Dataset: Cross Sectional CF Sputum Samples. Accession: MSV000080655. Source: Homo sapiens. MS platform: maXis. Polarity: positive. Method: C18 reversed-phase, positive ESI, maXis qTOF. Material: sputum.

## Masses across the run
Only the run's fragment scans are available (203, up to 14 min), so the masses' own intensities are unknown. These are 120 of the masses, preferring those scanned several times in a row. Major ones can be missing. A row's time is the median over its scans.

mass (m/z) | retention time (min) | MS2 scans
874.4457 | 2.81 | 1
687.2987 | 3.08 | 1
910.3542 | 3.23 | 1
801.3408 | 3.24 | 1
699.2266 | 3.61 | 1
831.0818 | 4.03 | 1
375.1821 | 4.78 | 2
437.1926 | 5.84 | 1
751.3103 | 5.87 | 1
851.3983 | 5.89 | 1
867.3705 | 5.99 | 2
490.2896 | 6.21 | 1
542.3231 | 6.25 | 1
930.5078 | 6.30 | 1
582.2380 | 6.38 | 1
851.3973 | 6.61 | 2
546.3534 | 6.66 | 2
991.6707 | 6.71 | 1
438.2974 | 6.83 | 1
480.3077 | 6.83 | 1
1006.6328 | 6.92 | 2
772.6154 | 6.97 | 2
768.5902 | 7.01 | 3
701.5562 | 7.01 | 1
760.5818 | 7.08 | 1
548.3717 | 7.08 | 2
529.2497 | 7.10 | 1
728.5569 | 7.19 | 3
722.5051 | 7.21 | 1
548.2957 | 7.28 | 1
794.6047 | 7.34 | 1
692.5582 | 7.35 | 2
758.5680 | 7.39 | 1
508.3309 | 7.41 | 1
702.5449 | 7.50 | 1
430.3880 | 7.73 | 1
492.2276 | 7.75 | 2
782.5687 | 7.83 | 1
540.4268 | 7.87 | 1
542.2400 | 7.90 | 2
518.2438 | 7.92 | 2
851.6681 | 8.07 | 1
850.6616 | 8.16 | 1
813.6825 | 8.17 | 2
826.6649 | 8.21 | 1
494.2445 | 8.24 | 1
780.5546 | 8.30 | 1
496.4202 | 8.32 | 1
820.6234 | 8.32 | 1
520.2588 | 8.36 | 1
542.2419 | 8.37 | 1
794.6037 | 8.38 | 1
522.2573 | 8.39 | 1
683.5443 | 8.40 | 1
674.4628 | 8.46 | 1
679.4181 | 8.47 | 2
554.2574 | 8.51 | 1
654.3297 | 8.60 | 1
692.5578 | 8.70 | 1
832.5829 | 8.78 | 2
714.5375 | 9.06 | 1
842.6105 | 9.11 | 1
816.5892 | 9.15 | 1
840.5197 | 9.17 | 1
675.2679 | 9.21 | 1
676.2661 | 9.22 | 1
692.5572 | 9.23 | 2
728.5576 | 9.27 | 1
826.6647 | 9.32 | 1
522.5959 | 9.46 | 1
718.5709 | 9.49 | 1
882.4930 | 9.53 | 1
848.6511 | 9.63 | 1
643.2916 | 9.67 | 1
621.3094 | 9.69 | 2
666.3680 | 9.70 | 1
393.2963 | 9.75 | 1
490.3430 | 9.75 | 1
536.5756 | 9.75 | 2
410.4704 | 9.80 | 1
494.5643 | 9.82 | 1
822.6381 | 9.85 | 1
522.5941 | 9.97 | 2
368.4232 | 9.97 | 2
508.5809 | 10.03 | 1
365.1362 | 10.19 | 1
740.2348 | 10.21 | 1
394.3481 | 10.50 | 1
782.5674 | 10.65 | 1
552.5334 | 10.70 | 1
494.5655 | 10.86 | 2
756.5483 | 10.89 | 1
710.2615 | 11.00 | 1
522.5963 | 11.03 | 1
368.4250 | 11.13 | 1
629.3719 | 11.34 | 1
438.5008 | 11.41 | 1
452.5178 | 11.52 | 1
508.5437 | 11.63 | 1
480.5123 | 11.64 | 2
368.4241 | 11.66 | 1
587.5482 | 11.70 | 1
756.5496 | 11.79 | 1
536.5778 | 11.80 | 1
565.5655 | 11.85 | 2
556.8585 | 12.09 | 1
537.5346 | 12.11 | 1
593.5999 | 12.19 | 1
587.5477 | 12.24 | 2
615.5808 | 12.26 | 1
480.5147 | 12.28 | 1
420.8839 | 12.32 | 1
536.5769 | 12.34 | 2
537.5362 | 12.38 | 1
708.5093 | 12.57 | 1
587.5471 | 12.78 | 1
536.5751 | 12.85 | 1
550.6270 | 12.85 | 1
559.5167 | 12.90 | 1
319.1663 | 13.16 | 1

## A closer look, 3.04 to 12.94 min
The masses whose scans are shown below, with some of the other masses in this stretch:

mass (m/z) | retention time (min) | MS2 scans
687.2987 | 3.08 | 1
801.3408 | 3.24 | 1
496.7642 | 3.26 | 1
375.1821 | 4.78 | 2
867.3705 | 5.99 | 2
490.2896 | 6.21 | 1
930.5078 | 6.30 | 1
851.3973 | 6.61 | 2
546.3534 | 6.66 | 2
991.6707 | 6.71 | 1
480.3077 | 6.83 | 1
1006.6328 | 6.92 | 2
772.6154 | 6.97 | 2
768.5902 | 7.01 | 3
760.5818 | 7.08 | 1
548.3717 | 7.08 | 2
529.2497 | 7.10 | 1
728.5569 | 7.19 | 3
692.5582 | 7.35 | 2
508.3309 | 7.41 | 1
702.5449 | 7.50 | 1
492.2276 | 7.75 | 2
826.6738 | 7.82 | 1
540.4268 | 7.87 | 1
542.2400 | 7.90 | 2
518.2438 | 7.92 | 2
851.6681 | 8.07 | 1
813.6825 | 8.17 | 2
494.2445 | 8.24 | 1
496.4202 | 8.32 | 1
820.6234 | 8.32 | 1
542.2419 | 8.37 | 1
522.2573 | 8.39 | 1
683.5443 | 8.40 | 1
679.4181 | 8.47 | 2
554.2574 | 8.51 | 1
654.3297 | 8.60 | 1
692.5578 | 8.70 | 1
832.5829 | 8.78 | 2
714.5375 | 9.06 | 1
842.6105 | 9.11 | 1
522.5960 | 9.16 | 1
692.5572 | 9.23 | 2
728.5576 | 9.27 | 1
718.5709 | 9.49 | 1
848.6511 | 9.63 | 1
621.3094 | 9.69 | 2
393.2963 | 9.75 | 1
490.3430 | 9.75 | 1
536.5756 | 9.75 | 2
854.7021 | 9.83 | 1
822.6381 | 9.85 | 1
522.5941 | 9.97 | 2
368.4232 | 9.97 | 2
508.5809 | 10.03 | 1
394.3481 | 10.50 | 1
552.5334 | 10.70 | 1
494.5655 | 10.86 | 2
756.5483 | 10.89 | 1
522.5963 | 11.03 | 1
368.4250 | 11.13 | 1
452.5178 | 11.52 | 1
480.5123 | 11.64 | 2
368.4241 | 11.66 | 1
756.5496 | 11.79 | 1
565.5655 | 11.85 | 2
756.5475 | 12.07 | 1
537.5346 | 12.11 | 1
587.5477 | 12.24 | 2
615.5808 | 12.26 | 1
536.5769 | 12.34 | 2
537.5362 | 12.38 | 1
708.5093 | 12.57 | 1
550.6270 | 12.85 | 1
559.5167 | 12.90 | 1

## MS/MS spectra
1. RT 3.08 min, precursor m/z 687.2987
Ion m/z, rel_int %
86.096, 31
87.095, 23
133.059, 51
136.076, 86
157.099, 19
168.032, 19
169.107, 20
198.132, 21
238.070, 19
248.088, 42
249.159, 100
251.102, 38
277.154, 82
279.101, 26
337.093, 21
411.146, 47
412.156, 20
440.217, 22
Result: Tentative composition C32H43N6O11+.
Candidates for C32H42N6O11 [M+H]+, with the chance of each:
CC(C)CC(NC(=O)C(N)Cc1ccc(O)cc1)C(=O)NC(CC(=O)O)C(=O)NC(CC(N)=O)C(=O)NC(Cc1ccc(O)cc1)C(=O)O (13%)
CC(C)CC(NC(=O)C(N)Cc1ccc(O)cc1)C(=O)NC(Cc1ccc(O)cc1)C(=O)NC(CC(=O)O)C(=O)NC(CC(N)=O)C(=O)O (9%)
CCC(C)C(NC(=O)C(CC(=O)O)NC(=O)C(N)Cc1ccc(O)cc1)C(=O)NC(CC(N)=O)C(=O)NC(Cc1ccc(O)cc1)C(=O)O (5%)
CCC(C)C(NC(=O)C(Cc1ccc(O)cc1)NC(=O)C(Cc1ccc(O)cc1)NC(=O)C(N)CC(=O)O)C(=O)NC(CC(N)=O)C(=O)O (3%)
something else (70%)

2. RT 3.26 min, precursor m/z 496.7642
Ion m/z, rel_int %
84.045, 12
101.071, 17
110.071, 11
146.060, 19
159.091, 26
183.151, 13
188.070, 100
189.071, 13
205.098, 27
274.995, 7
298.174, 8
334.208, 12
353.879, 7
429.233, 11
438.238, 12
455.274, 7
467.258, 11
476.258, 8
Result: Small ions: 159.091 C10H11N2+, 101.071 C4H9N2O+, 84.045 C4H6NO+. No confident formula. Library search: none.

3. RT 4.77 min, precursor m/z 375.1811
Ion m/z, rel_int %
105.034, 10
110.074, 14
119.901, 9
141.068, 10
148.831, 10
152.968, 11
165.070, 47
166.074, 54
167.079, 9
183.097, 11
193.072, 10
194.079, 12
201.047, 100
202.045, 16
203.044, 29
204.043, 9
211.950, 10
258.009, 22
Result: [M+H]+ of C21H27ClN2O2; best candidate, uncertain: Hydroxyzine, OCCOCCN1CCN(C(c2ccccc2)c2ccc(Cl)cc2)CC1.
Candidates for C21H27ClN2O2 [M+H]+, with the chance of each:
Hydroxyzine, OCCOCCN1CCN(C(c2ccccc2)c2ccc(Cl)cc2)CC1 (62%)
something else (38%)

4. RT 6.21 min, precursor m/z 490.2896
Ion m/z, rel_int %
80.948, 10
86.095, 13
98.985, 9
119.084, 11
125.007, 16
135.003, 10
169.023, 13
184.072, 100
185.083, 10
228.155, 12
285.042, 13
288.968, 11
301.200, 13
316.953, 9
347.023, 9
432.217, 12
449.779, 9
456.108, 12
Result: Tentative composition C22H46NNaO7P+.

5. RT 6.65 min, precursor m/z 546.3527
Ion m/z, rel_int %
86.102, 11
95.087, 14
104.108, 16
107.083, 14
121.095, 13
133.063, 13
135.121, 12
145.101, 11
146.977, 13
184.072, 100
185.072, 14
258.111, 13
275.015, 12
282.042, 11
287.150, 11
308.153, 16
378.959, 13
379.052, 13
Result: Tentative composition C28H53NO7P+. This scan alone may not settle the call.

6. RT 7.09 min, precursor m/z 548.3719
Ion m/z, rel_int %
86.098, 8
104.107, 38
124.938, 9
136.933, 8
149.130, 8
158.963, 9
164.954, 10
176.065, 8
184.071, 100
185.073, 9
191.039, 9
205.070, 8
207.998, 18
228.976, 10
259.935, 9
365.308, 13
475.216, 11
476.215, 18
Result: LPC 20:2, C28H54NO7P, [M+H]+; lysophosphatidylcholine by its class-specific fragments.

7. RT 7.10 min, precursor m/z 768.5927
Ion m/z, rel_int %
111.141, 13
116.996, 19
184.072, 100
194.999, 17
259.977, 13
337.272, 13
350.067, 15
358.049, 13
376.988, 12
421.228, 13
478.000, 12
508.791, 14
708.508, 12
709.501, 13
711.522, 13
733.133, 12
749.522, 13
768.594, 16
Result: Level 3: PC O-36:4 | C44H82NO7P | [M+H]+.

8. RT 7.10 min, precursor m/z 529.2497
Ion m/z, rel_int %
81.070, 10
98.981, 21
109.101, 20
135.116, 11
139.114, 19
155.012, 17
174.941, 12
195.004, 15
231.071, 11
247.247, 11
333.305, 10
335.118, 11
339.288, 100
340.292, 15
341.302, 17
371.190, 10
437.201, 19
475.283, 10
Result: Small ions: 135.116 C10H15+, 109.101 C8H13+, 81.070 C6H9+. No confident formula. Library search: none.

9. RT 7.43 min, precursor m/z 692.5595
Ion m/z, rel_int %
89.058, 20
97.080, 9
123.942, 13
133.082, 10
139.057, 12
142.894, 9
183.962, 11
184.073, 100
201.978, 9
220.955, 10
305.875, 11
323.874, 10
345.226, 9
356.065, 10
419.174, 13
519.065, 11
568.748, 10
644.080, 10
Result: ether phosphatidylcholine; PC O-30:0; C38H78NO7P; [M+H]+.

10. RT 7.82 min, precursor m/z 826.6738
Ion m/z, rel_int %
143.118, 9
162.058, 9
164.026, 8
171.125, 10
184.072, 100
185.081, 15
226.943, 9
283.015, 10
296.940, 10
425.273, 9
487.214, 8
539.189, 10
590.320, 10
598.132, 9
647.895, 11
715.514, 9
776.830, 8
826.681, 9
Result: Tentatively the lipid PC O-40:3 (C48H92NO7P, [M+H]+). This scan alone may not settle the call.

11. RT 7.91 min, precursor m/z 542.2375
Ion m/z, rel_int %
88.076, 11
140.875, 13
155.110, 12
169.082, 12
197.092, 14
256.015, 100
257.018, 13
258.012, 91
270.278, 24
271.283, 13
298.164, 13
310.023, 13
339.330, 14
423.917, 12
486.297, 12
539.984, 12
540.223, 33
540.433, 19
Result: Small ions: 88.076 C4H10NO+. No confident formula. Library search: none.

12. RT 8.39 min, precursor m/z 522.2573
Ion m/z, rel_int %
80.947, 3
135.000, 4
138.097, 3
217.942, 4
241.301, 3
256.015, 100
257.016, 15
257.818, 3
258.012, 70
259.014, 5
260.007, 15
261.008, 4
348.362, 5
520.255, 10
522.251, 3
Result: Tentative formulas, best first: C25H42NNaO7P+ 0.10. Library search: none.

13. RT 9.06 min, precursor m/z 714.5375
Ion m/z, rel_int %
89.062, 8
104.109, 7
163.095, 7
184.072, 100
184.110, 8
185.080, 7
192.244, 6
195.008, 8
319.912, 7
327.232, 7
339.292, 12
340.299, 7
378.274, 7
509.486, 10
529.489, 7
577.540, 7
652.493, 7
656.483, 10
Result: Tentative composition C38H78NNaO7P+. Another ion of the same compound would help confirm this.

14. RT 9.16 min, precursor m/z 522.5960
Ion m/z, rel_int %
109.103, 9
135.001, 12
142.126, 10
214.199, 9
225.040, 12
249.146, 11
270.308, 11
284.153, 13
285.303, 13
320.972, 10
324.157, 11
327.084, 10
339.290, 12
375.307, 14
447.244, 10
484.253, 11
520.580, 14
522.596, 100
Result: Tentative composition C36H76N+. Some main peaks are unassigned, so the spectrum may be mixed.

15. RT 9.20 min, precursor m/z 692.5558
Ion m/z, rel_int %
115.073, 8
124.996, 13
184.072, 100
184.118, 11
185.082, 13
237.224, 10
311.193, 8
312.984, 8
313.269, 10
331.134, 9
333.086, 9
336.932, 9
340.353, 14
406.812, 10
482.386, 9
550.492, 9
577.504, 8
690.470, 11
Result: Lipid: PC O-30:0 (C38H78NO7P, [M+H]+).

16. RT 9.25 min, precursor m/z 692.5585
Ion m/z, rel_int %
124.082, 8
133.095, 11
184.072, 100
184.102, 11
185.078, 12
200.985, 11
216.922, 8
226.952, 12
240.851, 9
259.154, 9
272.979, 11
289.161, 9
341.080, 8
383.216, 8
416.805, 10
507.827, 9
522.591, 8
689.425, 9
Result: [M+H]+ of PC O-30:0, C38H78NO7P (rule-based lipid annotation).

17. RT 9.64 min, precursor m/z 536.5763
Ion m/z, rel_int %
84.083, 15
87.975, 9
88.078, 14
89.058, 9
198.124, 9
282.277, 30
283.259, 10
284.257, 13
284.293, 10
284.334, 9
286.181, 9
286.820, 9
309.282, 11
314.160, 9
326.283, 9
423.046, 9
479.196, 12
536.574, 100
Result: Tentative composition C36H74NO+. This scan alone may not settle the call.

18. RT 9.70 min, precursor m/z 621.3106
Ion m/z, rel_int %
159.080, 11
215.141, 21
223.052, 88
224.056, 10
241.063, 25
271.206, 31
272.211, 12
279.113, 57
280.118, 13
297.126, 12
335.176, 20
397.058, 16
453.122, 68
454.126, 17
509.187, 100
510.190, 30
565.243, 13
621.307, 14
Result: Likely formula C33H50O7P2 ([M+H]+, ion C33H51O7P2+). Class: Benzene and substituted derivatives.

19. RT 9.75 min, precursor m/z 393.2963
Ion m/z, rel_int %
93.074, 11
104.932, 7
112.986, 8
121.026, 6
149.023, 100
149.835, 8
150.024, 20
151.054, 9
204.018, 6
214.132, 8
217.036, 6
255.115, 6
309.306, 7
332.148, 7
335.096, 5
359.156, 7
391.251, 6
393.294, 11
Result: Tentative composition C22H42NaO4+. This scan alone may not settle the call.

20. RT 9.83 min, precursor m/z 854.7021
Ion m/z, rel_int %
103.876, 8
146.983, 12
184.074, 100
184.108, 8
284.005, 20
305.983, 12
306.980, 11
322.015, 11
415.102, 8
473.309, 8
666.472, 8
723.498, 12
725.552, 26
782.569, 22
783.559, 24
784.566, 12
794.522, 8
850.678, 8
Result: Probably PC O-42:3, C50H96NO7P, as [M+H]+. This scan alone may not settle the call.

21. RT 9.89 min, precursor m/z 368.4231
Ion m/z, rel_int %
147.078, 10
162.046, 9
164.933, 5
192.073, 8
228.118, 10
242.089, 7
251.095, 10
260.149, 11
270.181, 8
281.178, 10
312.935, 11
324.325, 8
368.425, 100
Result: Tentative composition C25H54N+. This scan alone may not settle the call.

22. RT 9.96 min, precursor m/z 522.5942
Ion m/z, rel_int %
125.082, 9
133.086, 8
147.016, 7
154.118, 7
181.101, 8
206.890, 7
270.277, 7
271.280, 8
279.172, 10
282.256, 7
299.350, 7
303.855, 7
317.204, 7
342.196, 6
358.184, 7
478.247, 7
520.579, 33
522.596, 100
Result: Tentative composition C36H76N+. This scan alone may not settle the call.

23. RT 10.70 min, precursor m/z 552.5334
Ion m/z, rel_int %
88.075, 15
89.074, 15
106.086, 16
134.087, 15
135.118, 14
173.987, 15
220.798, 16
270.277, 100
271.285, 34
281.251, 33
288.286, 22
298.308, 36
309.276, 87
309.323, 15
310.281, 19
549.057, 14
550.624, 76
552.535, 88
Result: Tentative composition C35H70NO3+. Some main peaks are unassigned, so the spectrum may be mixed.

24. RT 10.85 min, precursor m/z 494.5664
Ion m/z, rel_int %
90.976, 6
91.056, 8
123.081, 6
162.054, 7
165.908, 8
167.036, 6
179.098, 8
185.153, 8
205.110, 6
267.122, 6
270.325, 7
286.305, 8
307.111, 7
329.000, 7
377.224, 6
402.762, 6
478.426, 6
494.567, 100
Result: Tentative composition C34H72N+. This scan alone may not settle the call.

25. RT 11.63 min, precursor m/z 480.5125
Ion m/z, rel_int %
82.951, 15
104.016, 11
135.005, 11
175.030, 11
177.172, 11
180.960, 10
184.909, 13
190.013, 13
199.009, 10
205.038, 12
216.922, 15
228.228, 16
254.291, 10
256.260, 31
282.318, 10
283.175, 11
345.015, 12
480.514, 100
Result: Tentative composition C32H66NO+. Some main peaks are unassigned, so the spectrum may be mixed.

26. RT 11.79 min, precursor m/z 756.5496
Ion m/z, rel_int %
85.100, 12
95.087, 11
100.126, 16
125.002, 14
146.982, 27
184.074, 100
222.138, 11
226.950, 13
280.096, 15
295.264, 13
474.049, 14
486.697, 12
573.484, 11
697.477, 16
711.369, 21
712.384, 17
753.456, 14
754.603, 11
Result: Mass differences fit C3H9N to 697.477. Tentatively the lipid PC 34:3 (C42H78NO8P, [M+H]+).

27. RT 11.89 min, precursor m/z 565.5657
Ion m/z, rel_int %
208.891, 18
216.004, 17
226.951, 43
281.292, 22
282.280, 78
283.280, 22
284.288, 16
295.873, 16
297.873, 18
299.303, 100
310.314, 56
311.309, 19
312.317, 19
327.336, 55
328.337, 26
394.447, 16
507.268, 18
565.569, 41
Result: Tentative composition C36H73N2O2+. Some main peaks are unassigned, so the spectrum may be mixed.

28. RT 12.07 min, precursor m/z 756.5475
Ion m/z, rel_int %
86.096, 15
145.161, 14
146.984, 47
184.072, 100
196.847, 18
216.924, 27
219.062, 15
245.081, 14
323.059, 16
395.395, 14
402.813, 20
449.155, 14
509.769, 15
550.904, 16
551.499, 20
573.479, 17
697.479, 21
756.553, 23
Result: Tentative composition C40H80NNaO8P+.

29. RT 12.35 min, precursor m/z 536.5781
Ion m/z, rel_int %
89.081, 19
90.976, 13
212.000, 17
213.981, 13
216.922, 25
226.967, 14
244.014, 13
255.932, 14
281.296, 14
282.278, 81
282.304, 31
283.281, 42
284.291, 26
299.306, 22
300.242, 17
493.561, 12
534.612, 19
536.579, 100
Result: Tentative composition C36H74NO+. This scan alone may not settle the call. Some main peaks are unassigned, so the spectrum may be mixed.

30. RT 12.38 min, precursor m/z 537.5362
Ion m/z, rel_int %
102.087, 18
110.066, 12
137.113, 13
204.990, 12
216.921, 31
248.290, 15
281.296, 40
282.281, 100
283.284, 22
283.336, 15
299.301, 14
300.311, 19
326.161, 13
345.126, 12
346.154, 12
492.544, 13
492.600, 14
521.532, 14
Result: Tentative composition C34H69N2O2+.

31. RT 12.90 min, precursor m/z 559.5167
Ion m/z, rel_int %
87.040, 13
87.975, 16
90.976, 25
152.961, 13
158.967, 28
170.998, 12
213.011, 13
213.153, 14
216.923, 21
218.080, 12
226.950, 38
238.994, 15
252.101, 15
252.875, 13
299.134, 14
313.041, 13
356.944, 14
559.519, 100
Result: Tentative composition C34H68N2NaO2+. Another ion of the same compound would help confirm this. Some main peaks are unassigned, so the spectrum may be mixed.

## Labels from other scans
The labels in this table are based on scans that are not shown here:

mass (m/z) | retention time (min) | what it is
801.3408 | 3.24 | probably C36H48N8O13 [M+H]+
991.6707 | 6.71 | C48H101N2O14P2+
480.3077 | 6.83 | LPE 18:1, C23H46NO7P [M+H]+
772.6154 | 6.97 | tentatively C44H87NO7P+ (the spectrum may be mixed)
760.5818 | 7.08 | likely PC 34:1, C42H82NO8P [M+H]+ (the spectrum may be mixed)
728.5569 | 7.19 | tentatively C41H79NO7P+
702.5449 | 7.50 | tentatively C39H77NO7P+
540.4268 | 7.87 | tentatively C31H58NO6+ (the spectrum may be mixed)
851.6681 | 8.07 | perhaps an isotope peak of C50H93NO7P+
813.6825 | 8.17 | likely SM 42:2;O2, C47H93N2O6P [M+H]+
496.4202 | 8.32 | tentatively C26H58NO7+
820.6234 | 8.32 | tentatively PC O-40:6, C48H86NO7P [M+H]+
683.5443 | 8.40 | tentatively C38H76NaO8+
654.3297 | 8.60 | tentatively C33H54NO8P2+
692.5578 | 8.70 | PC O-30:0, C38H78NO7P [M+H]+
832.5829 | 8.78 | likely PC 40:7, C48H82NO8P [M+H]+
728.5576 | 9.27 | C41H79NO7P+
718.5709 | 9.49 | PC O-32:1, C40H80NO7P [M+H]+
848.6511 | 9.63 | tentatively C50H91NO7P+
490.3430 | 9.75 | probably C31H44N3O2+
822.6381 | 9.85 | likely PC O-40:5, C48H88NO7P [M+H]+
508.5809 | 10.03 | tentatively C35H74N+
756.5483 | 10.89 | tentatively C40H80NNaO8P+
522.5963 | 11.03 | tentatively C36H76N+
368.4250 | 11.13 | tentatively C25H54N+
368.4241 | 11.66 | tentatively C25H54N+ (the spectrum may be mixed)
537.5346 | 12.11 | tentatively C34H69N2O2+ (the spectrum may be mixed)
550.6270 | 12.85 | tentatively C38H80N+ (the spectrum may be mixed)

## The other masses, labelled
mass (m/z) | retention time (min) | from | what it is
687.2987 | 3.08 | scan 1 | tentatively C32H43N6O11+
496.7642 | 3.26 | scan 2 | unlabelled
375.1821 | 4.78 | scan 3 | tentatively Hydroxyzine, C21H27ClN2O2 [M+H]+
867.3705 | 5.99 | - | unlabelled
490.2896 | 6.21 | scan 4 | tentatively C22H46NNaO7P+
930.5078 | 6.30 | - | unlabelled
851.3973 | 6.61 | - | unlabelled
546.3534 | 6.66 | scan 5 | tentatively C28H53NO7P+
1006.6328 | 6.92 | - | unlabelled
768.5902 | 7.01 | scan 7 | PC O-36:4, C44H82NO7P [M+H]+
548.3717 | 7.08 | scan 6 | LPC 20:2, C28H54NO7P [M+H]+
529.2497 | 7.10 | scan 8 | unlabelled
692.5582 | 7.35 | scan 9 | PC O-30:0, C38H78NO7P [M+H]+
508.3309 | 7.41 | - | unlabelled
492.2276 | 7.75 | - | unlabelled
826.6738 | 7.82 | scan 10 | tentatively PC O-40:3, C48H92NO7P [M+H]+
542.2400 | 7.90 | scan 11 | unlabelled
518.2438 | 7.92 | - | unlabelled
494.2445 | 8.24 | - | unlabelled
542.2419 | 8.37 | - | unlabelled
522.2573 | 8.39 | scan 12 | unlabelled
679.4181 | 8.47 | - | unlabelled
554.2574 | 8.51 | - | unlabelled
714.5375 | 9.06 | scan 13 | tentatively C38H78NNaO7P+
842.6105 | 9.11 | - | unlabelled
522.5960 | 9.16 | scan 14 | tentatively C36H76N+ (the spectrum may be mixed)
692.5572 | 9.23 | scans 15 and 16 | PC O-30:0, C38H78NO7P [M+H]+
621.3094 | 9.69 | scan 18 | probably C33H50O7P2 [M+H]+
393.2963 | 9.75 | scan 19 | tentatively C22H42NaO4+
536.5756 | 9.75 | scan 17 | tentatively C36H74NO+
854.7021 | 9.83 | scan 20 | likely PC O-42:3, C50H96NO7P [M+H]+
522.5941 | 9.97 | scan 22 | tentatively C36H76N+
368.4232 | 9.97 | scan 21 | tentatively C25H54N+
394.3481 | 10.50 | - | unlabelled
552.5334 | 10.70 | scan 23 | tentatively C35H70NO3+ (the spectrum may be mixed)
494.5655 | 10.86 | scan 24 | tentatively C34H72N+
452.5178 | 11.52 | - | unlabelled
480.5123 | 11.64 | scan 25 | tentatively C32H66NO+ (the spectrum may be mixed)
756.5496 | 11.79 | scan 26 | tentatively PC 34:3, C42H78NO8P [M+H]+
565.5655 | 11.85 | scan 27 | tentatively C36H73N2O2+ (the spectrum may be mixed)
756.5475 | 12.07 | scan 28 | tentatively C40H80NNaO8P+
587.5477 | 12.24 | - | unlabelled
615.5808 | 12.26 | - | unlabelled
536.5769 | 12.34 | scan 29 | tentatively C36H74NO+ (the spectrum may be mixed)
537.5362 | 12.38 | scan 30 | tentatively C34H69N2O2+
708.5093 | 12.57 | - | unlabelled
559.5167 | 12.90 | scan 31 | tentatively C34H68N2NaO2+ (the spectrum may be mixed)